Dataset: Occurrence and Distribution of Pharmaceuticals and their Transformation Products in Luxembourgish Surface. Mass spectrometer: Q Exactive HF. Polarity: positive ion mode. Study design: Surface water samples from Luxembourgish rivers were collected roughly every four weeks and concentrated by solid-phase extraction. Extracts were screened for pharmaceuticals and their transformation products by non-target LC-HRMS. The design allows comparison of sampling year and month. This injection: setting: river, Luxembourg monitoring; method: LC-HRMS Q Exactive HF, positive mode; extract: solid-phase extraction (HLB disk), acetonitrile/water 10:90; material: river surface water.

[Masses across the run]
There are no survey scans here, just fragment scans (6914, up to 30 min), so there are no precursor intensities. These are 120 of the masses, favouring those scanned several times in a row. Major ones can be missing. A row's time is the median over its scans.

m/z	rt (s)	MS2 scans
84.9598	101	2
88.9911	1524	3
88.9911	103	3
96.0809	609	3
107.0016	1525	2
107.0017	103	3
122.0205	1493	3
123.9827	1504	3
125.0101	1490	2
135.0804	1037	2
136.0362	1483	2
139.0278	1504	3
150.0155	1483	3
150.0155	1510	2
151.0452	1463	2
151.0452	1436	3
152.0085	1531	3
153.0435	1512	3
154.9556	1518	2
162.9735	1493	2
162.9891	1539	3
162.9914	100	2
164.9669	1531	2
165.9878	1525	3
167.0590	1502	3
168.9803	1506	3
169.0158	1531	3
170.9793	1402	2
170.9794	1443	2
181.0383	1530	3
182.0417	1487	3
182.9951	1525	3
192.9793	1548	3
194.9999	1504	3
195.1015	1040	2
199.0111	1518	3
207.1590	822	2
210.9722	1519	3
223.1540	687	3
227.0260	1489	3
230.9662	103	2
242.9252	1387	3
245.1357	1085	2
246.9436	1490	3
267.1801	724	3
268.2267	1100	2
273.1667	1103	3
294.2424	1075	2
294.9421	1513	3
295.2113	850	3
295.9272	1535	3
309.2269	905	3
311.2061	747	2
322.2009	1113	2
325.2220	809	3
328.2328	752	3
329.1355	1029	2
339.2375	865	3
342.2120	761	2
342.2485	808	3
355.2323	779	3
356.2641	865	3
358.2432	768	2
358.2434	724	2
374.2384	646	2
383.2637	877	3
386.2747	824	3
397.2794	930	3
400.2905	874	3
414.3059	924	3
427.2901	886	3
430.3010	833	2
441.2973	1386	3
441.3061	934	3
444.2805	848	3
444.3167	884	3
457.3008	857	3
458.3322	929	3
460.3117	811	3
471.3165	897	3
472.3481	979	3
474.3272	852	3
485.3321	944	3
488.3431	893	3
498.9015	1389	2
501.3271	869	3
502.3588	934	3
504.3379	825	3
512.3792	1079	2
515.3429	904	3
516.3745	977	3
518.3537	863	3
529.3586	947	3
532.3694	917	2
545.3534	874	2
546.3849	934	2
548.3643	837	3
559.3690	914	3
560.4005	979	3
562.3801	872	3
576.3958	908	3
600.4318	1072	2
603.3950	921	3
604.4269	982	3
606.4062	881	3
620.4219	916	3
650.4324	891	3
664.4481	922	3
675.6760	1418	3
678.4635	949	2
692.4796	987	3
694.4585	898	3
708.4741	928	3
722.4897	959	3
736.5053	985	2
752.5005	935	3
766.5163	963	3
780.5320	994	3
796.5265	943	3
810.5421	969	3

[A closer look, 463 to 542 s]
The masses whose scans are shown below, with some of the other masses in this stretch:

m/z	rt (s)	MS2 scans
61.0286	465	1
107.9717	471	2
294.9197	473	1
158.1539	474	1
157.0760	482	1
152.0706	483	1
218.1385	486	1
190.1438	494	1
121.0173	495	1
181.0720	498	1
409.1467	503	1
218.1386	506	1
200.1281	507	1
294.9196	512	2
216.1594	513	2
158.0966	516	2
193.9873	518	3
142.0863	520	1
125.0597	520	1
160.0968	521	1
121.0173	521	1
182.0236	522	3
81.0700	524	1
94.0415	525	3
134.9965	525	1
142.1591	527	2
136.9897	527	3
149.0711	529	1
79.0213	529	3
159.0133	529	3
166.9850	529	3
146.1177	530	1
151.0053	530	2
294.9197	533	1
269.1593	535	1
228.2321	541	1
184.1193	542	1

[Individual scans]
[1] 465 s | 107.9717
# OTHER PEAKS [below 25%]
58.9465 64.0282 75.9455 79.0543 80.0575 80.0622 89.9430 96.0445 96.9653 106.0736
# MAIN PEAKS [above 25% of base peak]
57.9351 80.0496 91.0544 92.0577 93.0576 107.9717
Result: Probably not a sample metabolite as such: nickel adduct ion, NiCH6O2+.

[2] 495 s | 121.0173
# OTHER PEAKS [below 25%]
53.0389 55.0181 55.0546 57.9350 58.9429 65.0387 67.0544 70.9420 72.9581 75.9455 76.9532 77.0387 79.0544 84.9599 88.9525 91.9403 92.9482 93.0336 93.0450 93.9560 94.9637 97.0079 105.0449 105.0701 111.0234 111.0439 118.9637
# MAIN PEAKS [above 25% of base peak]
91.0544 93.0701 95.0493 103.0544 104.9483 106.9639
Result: Formula: undetermined. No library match.

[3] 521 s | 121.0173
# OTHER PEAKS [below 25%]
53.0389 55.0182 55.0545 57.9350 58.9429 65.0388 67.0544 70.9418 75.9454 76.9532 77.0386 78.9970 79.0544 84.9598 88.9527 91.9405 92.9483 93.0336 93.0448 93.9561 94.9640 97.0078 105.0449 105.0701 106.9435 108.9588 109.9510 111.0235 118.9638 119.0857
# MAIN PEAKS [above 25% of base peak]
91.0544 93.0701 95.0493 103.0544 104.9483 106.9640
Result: Formula: undetermined. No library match.

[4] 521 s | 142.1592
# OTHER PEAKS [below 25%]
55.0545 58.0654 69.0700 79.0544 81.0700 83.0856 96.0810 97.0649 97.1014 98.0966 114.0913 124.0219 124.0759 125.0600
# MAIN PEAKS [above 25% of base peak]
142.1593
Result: Tentative composition C9H20N+.

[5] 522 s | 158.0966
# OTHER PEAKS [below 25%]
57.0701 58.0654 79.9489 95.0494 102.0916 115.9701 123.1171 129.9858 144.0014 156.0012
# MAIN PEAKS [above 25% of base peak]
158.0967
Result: Formula: undetermined. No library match.

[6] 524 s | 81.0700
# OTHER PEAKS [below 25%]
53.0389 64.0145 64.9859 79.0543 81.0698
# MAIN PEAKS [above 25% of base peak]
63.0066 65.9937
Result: Ion formula C6H9+; adduct and structure open. A better scan would help confirm this.

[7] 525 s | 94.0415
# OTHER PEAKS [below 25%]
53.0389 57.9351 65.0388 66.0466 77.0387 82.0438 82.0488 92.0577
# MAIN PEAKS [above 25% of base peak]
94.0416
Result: Mass differences fit CO to 66.0466. By mass alone: 65.0388 C5H5+, 53.0389 C4H5+. Formula: undetermined. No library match.

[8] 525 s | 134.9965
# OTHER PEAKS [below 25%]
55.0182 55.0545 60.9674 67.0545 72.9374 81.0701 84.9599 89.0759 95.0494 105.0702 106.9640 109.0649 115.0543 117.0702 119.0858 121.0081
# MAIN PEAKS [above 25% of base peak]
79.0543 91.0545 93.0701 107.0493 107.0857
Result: Reads as inorganic or metal-containing ion. A better scan would help confirm this.

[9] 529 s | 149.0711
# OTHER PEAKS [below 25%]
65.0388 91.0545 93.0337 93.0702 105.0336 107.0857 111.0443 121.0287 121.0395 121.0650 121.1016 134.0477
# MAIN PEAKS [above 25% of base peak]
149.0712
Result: Ion formula C8H9N2O+; adduct and structure open.

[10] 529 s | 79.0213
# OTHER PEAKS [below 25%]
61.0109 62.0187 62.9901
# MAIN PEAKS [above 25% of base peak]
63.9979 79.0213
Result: Dimethyl sulfoxide, C[S+](C)[O-]; C2H6OS, [M+H]+. No standard was run.
Possible structures for C2H6OS [M+H]+ (probability):
0.90 Dimethyl sulfoxide, C[S+](C)[O-]
0.10 not listed
Assigned peaks:
m/z 61.0109 C2H5S+ loss of H2O
m/z 79.0213 C2H7OS+ (precursor)

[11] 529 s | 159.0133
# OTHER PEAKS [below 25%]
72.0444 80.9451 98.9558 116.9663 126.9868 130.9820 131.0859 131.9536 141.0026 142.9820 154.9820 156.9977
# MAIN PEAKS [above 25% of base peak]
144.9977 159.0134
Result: Mass differences fit C2H4 to 130.9820, C3H6 to 116.9663. Formula: undetermined. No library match.

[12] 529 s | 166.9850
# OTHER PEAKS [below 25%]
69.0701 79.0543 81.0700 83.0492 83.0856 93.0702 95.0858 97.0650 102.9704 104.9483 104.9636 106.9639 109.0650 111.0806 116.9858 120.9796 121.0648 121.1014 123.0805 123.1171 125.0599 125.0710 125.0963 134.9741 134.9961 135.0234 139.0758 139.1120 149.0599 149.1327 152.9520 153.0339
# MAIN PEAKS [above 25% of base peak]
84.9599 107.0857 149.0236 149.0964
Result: Formula: undetermined. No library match.

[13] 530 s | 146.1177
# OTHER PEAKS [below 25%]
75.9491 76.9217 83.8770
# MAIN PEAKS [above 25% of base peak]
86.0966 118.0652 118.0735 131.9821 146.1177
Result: Ion formula C7H16NO2+; adduct and structure open.

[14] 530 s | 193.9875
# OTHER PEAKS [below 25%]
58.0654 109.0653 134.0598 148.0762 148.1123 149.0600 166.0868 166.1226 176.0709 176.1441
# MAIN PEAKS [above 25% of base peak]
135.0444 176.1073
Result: Formula: undetermined. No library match.

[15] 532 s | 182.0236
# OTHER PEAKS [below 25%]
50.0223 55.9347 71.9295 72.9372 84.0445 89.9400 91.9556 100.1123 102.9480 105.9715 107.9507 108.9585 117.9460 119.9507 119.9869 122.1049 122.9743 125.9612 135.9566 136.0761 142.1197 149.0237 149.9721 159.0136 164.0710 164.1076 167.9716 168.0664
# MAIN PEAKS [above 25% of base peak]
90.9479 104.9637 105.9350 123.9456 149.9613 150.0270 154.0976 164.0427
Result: Probably not a sample metabolite as such: iron adduct ion, FeC4H14O4+.

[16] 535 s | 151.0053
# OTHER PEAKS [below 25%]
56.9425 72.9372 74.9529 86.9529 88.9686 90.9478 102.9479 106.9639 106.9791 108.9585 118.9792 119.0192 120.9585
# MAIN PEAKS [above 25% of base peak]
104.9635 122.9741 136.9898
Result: Reads as inorganic or metal-containing ion.

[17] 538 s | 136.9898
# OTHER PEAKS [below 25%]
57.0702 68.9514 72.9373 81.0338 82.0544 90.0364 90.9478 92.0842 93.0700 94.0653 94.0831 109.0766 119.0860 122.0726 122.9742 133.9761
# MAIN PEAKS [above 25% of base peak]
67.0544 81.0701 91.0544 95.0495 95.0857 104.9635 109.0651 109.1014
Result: Mass differences fit CH4O to 104.9635, C2H6O to 90.9478. Formula: undetermined. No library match.

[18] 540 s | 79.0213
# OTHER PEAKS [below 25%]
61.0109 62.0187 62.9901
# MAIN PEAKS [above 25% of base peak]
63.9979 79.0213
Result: Dimethyl sulfoxide, C[S+](C)[O-]; C2H6OS, [M+H]+. No standard was run.
Possible structures for C2H6OS [M+H]+ (probability):
0.90 Dimethyl sulfoxide, C[S+](C)[O-]
0.10 not listed
Assigned peaks:
m/z 61.0109 C2H5S+ loss of H2O
m/z 79.0213 C2H7OS+ (precursor)

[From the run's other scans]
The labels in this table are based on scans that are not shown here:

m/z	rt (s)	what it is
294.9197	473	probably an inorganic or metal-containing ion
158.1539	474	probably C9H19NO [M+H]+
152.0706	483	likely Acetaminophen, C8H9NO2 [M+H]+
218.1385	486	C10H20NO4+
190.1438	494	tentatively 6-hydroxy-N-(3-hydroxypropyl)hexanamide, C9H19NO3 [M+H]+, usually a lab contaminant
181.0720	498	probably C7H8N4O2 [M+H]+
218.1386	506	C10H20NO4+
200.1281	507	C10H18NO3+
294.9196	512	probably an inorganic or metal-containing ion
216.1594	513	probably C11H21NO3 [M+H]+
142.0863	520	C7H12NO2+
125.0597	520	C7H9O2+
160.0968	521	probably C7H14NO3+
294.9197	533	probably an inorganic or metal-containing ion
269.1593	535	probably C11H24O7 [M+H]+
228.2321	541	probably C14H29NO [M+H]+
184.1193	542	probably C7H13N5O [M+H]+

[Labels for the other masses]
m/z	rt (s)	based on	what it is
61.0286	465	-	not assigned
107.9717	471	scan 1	probably a nickel adduct ion
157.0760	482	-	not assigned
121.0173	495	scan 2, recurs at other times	not assigned (perhaps background, or a peak's tail)
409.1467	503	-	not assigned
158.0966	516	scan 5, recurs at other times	not assigned (perhaps background, or a peak's tail)
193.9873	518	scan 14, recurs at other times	not assigned (perhaps background, or a peak's tail)
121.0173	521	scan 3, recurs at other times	not assigned (perhaps background, or a peak's tail)
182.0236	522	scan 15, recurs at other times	probably an iron adduct ion (perhaps background, or a peak's tail)
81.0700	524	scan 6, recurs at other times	probably C6H9+ (perhaps background, or a peak's tail)
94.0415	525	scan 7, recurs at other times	not assigned (perhaps background, or a peak's tail)
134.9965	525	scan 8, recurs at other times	probably an inorganic or metal-containing ion (perhaps background, or a peak's tail)
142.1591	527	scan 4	tentatively C9H20N+
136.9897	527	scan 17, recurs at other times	not assigned (perhaps background, or a peak's tail)
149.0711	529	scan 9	probably C8H9N2O+
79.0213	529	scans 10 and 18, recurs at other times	Dimethyl sulfoxide, C2H6OS [M+H]+, usually a lab contaminant (perhaps background, or a peak's tail)
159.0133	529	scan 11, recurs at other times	not assigned (perhaps background, or a peak's tail)
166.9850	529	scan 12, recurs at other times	not assigned (perhaps background, or a peak's tail)
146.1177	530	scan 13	probably C7H16NO2+
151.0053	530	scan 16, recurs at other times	probably an inorganic or metal-containing ion (perhaps background, or a peak's tail)